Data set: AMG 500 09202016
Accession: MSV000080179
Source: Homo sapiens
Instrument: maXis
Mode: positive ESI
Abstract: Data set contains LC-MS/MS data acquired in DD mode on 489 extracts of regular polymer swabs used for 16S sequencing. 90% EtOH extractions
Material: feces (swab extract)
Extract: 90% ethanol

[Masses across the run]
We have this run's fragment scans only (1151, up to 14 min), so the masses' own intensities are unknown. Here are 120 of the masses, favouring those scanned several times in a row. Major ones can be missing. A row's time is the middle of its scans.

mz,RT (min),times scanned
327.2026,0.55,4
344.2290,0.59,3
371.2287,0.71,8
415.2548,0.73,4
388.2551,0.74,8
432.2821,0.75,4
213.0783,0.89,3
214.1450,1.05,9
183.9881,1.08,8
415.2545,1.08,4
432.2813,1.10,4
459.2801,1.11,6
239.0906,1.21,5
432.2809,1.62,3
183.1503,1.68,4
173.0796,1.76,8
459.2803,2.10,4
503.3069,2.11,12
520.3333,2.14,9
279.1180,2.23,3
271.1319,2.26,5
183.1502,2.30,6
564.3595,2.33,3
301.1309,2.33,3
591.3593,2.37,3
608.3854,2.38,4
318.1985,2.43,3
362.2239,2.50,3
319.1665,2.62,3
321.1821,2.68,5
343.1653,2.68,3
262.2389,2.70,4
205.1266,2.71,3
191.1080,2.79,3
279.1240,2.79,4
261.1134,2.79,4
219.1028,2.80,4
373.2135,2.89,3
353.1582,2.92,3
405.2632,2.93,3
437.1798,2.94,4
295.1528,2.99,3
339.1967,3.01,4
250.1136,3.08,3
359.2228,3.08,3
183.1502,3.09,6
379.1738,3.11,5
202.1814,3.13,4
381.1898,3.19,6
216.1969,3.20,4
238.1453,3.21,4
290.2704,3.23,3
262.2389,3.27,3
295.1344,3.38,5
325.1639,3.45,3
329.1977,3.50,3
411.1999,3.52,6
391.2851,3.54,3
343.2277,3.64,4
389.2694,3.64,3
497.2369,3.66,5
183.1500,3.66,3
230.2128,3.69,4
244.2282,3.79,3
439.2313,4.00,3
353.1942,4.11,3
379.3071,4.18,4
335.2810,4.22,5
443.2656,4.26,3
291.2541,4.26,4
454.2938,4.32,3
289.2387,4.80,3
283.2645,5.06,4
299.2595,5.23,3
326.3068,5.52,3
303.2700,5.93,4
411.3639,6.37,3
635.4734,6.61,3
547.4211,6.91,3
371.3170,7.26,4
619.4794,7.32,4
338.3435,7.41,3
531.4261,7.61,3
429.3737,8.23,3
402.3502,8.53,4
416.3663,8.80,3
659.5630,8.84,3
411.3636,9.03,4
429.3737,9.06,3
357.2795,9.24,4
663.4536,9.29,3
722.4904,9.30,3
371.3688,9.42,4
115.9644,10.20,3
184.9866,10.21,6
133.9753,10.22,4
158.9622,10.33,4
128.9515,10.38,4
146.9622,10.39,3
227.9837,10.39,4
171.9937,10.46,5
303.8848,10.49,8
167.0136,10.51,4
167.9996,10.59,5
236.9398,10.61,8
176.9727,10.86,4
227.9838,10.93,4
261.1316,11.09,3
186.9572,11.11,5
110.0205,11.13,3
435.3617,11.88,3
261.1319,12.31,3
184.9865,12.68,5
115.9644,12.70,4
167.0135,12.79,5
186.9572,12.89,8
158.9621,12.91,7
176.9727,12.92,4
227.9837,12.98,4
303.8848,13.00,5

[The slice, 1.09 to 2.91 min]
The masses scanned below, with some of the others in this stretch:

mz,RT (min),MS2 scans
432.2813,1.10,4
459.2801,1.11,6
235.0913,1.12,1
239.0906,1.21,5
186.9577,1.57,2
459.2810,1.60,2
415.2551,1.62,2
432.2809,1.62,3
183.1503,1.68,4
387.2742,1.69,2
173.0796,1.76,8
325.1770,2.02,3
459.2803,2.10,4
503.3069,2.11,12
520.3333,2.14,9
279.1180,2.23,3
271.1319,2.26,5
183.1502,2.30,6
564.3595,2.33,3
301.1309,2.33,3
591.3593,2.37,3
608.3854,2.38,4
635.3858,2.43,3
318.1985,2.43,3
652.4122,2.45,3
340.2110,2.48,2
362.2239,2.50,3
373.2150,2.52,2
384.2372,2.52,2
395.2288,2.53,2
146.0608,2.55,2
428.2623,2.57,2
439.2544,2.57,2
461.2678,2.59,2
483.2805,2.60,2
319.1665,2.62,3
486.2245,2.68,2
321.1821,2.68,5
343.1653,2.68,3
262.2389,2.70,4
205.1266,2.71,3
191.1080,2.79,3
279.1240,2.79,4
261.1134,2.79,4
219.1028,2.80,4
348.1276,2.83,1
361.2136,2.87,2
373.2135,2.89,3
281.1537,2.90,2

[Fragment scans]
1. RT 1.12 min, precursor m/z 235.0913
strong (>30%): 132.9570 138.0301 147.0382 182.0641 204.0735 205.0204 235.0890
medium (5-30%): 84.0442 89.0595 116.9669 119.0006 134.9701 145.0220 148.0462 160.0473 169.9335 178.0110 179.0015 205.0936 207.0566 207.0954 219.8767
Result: Losses from the precursor: CO to 207.0954. By mass alone: 89.0595 C4H9O2+. Possible markers: 89.0595 (polyethylene glycol unit). Formula: undetermined. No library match.

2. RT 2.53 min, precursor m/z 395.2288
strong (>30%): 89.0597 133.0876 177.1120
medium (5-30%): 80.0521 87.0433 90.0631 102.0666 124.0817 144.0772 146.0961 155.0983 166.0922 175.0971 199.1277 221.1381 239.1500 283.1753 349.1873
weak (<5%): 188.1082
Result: Ion formula probably C18H35O9+. This scan alone may not settle the call. Confidence 0.69.
Peak formulas, by exact mass: 87.0433 C4H7O2+ | 89.0597 C4H9O2+ | 133.0876 C6H13O3+ | 175.0971 C8H15O4+ | 177.1120 C8H17O4+ | 221.1381 C10H21O5+ | 239.1500 C10H23O6+ | 283.1753 C12H27O7+ | 349.1873 C16H29O8+ (loss of C2H6O)

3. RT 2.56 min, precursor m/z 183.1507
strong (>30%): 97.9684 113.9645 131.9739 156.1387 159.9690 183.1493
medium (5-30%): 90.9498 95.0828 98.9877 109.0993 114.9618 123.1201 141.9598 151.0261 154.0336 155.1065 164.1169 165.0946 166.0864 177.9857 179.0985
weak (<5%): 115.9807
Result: Likely inorganic or metal-containing ion. Confidence 0.80.

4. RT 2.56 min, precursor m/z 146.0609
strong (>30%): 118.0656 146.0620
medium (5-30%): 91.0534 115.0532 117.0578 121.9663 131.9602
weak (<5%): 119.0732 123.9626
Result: Losses from the precursor: CO to 118.0656. By mass alone: 118.0656 C8H8N+. Formula: undetermined. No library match.

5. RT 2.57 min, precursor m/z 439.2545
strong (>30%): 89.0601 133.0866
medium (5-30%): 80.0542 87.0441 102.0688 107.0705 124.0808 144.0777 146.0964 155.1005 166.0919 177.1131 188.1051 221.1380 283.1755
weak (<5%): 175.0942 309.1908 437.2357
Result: By mass alone: 107.0705 C4H11O3+, 89.0601 C4H9O2+, 87.0441 C4H7O2+. Possible markers: 89.0601 (polyethylene glycol unit). Formula: undetermined. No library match.

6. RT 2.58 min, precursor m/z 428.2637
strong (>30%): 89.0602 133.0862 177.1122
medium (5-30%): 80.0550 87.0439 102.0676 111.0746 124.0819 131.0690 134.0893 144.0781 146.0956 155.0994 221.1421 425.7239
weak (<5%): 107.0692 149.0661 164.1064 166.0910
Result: Ion formula probably C22H38NO7+. This scan alone may not settle the call. Confidence 0.75.
Peak formulas, by exact mass: 87.0439 C4H7O2+ | 89.0602 C4H9O2+ | 107.0692 C4H11O3+ | 133.0862 C6H13O3+ | 146.0956 C10H12N+ | 164.1064 C10H14NO+ | 177.1122 C8H17O4+

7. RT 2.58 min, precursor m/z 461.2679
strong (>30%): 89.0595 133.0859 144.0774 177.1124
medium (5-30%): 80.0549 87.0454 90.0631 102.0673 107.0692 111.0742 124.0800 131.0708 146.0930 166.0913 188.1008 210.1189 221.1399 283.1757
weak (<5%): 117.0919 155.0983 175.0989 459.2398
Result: By mass alone: 107.0692 C4H11O3+, 89.0595 C4H9O2+, 87.0454 C4H7O2+. Possible markers: 89.0595 (polyethylene glycol unit). Formula: undetermined. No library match.

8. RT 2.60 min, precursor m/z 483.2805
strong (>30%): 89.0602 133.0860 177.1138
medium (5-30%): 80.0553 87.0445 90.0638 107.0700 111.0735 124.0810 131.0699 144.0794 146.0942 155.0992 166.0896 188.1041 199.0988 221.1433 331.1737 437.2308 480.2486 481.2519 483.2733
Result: By mass alone: 107.0700 C4H11O3+, 89.0602 C4H9O2+, 87.0445 C4H7O2+. Possible markers: 89.0602 (polyethylene glycol unit). Formula: undetermined. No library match.

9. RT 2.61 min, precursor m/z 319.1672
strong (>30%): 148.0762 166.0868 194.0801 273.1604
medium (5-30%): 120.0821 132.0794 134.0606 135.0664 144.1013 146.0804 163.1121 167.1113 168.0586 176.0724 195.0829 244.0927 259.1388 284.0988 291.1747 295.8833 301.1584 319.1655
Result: C17H23N2O4+; most likely C17H22N2O4 as [M+H]+. No structure assigned. Confidence 0.87.
Peak formulas, by exact mass: 120.0821 C8H10N+ | 134.0606 C8H8NO+ | 135.0664 C5H11O4+ | 144.1013 C7H14NO2+ | 146.0804 C6H12NO3+ | 148.0762 C9H10NO+ | 163.1121 C11H15O+ | 166.0868 C9H12NO2+ | 176.0724 C10H10NO2+ | 194.0801 C10H12NO3+ | 273.1604 C16H21N2O2+ (loss of CH2O2) | 319.1655 precursor

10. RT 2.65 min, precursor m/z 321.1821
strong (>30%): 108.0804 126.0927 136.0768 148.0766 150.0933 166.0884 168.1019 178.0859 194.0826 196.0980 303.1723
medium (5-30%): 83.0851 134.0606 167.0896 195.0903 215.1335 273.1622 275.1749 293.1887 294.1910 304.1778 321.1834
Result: C17H25N2O4+; most likely C17H24N2O4 as [M+H]+. No structure assigned. This scan alone may not settle the call. Confidence 0.88.
Peak formulas, by exact mass: 83.0851 C6H11+ | 108.0804 C7H10N+ | 126.0927 C7H12NO+ | 134.0606 C8H8NO+ | 136.0768 C8H10NO+ | 148.0766 C9H10NO+ | 168.1019 C9H14NO2+ | 178.0859 C10H12NO2+ | 194.0826 C10H12NO3+ | 196.0980 C10H14NO3+ | 273.1622 C16H21N2O2+ (loss of CH4O2) | 275.1749 C16H23N2O2+ (loss of CH2O2) | 293.1887 C16H25N2O3+ (loss of CO) | 303.1723 C17H23N2O3+ (loss of H2O) | 321.1834 precursor

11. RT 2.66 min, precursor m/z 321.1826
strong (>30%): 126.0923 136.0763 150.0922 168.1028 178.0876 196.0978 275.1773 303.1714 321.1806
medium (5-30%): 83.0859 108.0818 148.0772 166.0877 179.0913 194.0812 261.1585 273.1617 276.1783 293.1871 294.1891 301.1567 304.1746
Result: C17H25N2O4+; most likely C17H24N2O4 as [M+H]+. No structure assigned. Confidence 0.89.
Peak formulas, by exact mass: 83.0859 C6H11+ | 108.0818 C7H10N+ | 126.0923 C7H12NO+ | 136.0763 C8H10NO+ | 148.0772 C9H10NO+ | 150.0922 C9H12NO+ | 166.0877 C9H12NO2+ | 168.1028 C9H14NO2+ | 178.0876 C10H12NO2+ | 194.0812 C10H12NO3+ | 196.0978 C10H14NO3+ | 261.1585 C15H21N2O2+ (loss of C2H4O2) | 273.1617 C16H21N2O2+ (loss of CH4O2) | 275.1773 C16H23N2O2+ (loss of CH2O2) | 293.1871 C16H25N2O3+ (loss of CO) | 303.1714 C17H23N2O3+ (loss of H2O) | 321.1806 precursor

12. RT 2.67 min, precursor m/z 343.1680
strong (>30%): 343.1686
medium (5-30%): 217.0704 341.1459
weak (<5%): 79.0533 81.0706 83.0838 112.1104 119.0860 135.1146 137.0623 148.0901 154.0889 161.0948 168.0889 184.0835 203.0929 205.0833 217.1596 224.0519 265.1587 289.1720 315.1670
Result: Comes out with scan 10, and together they fit one molecule, C17H24N2O4, as [M+H]+ there and [M+Na]+ here. From this scan alone: By mass alone: 119.0860 C9H11+, 81.0706 C6H9+. Formula: undetermined. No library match.

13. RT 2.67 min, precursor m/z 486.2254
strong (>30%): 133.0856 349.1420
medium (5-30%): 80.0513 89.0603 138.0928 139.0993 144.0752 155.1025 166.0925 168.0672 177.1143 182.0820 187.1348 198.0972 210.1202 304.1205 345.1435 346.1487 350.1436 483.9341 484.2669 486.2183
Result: By mass alone: 138.0928 C8H12NO+, 89.0603 C4H9O2+. Possible markers: 89.0603 (polyethylene glycol unit). Formula: undetermined. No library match.

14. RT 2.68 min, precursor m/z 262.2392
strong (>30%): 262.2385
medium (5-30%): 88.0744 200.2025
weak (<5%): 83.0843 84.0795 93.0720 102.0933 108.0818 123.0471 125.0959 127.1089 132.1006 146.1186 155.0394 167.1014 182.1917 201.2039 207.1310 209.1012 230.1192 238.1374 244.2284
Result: C14H32NO3+; most likely C14H31NO3 as [M+H]+. No structure assigned. This scan alone may not settle the call. Confidence 0.81.
Peak formulas, by exact mass: 108.0818 C7H10N+ | 125.0959 C8H13O+ | 146.1186 C7H16NO2+ | 182.1917 C12H24N+ | 200.2025 C12H26NO+ (loss of C2H6O2) | 244.2284 C14H30NO2+ (loss of H2O) | 262.2385 precursor

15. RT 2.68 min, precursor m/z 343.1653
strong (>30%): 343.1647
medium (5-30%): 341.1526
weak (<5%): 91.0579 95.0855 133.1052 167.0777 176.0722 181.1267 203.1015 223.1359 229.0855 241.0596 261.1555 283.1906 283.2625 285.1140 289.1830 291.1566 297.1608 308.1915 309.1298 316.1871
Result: Appears at about the same time as scan 10, and together they fit one molecule, C17H24N2O4, as [M+H]+ there and [M+Na]+ here. So this ion is probably C17H24N2NaO4+.

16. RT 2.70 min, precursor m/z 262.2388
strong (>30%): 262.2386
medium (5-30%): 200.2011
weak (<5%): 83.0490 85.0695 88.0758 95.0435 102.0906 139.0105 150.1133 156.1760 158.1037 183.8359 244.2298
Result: [M+H]+ of C14H31NO3; best candidate, uncertain: 2-[2-(2-hydroxyethoxy)ethyl-octylamino]ethanol, CCCCCCCCN(CCO)CCOCCO. Confidence 0.55.
Peak formulas, by exact mass: 83.0490 C5H7O+ | 88.0758 C4H10NO+ | 102.0906 C5H12NO+ | 150.1133 C6H16NO3+ | 156.1760 C10H22N+ | 200.2011 C12H26NO+ (loss of C2H6O2) | 244.2298 C14H30NO2+ (loss of H2O) | 262.2386 precursor
Structure candidates for C14H31NO3 [M+H]+, most likely first: 2-[2-(2-hydroxyethoxy)ethyl-octylamino]ethanol, CCCCCCCCN(CCO)CCOCCO: 55% | something else: 45%

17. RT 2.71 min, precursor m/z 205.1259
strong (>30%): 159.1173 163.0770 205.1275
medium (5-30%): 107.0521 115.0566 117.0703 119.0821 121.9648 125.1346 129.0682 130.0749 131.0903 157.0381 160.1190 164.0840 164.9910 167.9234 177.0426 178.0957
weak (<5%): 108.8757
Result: Formula: undetermined. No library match.

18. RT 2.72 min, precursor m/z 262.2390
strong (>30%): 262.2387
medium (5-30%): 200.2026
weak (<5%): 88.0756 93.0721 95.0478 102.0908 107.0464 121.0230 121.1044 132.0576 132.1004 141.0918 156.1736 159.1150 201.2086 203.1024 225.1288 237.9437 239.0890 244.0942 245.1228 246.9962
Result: Ion formula probably C14H32NO3+. Confidence 0.59.
Peak formulas, by exact mass: 88.0756 C4H10NO+ | 102.0908 C5H12NO+ | 141.0918 C8H13O2+ | 200.2026 C12H26NO+ (loss of C2H6O2) | 262.2387 precursor

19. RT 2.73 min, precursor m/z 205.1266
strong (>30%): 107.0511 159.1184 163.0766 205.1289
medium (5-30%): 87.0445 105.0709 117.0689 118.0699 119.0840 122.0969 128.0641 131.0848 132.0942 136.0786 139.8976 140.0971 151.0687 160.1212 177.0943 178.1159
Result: Losses from the precursor: HCN to 178.1159, C2H4 to 177.0943. By mass alone: 87.0445 C4H7O2+. Formula: undetermined. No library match.

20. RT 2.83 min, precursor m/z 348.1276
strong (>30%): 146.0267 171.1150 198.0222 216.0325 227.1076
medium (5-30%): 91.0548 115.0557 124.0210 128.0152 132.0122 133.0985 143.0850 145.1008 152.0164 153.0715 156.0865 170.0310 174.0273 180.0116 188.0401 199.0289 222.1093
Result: By mass alone: 115.0557 C9H7+, 91.0548 C7H7+. Formula: undetermined. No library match.

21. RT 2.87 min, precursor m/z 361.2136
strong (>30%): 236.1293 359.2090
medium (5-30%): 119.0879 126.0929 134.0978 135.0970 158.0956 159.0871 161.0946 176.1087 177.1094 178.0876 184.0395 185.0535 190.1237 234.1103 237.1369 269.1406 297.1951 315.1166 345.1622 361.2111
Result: Ion formula probably C20H29N2O4+. Confidence 0.61.
Peak formulas, by exact mass: 126.0929 C7H12NO+ | 134.0978 C9H12N+ | 158.0956 C11H12N+ | 176.1087 C11H14NO+ | 178.0876 C10H12NO2+ | 184.0395 C11H6NO2+ | 190.1237 C12H16NO+ | 236.1293 C13H18NO3+ | 297.1951 C19H25N2O+ (loss of CH2O2 + H2O)

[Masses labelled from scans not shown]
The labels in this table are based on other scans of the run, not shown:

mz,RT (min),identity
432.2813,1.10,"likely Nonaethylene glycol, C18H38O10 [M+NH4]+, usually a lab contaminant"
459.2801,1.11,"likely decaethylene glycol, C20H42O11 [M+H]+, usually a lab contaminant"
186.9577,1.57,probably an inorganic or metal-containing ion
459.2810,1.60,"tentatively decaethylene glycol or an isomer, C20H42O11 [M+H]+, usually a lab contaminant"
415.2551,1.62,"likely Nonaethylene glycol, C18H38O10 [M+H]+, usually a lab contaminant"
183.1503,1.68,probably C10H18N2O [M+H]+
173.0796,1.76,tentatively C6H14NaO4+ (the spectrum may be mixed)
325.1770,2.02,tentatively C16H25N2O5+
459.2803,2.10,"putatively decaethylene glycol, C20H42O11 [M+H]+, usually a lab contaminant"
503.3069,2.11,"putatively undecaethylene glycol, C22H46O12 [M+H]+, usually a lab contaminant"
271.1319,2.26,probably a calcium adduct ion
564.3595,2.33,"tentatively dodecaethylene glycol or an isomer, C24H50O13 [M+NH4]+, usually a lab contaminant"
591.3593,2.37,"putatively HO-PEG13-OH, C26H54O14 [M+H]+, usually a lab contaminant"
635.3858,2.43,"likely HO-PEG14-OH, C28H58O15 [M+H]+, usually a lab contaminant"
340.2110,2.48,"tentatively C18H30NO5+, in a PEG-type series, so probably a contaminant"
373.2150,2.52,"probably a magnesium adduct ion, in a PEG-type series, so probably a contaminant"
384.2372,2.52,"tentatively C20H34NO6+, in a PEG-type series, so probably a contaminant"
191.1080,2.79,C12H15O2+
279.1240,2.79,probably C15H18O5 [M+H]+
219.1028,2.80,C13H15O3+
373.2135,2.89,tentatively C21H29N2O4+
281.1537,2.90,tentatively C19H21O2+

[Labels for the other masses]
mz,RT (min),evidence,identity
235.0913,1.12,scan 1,unassigned
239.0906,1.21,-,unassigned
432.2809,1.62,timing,"probably [M+NH4]+ of the molecule that gives 415.2551 (likely Nonaethylene glycol), usually a lab contaminant"
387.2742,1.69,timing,probably [2M+Na]+ of the molecule that gives 183.1503 (C10H18N2O)
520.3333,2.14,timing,"probably [M+NH4]+ of the molecule that gives 503.3069 (putatively undecaethylene glycol), usually a lab contaminant"
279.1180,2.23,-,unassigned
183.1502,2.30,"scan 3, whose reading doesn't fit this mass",unassigned
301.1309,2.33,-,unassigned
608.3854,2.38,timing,"probably [M+NH4]+ of the molecule that gives 591.3593 (putatively HO-PEG13-OH), usually a lab contaminant"
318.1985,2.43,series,"probably an ethoxylated polymer, in a series 44.026 Da apart in neutral mass"
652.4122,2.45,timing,"probably [M+NH4]+ of the molecule that gives 635.3858 (likely HO-PEG14-OH), usually a lab contaminant"
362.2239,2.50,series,"probably an ethoxylated polymer, in a series 44.026 Da apart in neutral mass"
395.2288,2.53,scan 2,"tentatively C18H35O9+, in a PEG-type series, so probably a contaminant"
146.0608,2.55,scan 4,unassigned
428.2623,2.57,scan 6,"tentatively C22H38NO7+, in a PEG-type series, so probably a contaminant"
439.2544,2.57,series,"probably an ethoxylated polymer, in a series 44.026 Da apart in neutral mass"
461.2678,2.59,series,"probably an ethoxylated polymer, in a series 44.026 Da apart in neutral mass"
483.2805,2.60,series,"probably an ethoxylated polymer, in a series 44.026 Da apart in neutral mass"
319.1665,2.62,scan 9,probably C17H22N2O4 [M+H]+
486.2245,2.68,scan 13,unassigned
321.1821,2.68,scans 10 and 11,probably C17H24N2O4 [M+H]+
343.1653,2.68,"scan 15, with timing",probably [M+Na]+ of the molecule that gives 321.1821 (C17H24N2O4)
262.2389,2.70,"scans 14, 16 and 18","tentatively 2-[2-(2-hydroxyethoxy)ethyl-octylamino]ethanol, C14H31NO3 [M+H]+, usually a lab contaminant"
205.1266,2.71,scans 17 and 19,unassigned
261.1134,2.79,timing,probably [M+H-H2O]+ of the molecule that gives 279.1240 (C15H18O5)
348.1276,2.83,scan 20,unassigned
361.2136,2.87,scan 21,tentatively C20H29N2O4+

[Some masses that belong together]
- At 1.62 min, 2 masses probably come from one molecule, likely Nonaethylene glycol (C18H38O10), usually a lab contaminant: 415.2551 [M+H]+ and 432.2809 [M+NH4]+.
- At 1.68 min, 2 masses probably come from one molecule, C10H18N2O: 183.1503 [M+H]+ and 387.2742 [2M+Na]+.
- At 2.11 min, 2 masses probably come from one molecule, putatively undecaethylene glycol (C22H46O12), usually a lab contaminant: 503.3069 [M+H]+ and 520.3333 [M+NH4]+.
- At 2.37 min, 2 masses probably come from one molecule, putatively HO-PEG13-OH (C26H54O14), usually a lab contaminant: 591.3593 [M+H]+ and 608.3854 [M+NH4]+.
- At 2.43 min, 2 masses probably come from one molecule, likely HO-PEG14-OH (C28H58O15), usually a lab contaminant: 635.3858 [M+H]+ and 652.4122 [M+NH4]+.
- At 2.68 min, 2 masses probably come from one molecule, C17H24N2O4: 321.1821 [M+H]+ and 343.1653 [M+Na]+.
- At 2.79 min, 2 masses probably come from one molecule, C15H18O5: 279.1240 [M+H]+ and 261.1134 [M+H-H2O]+.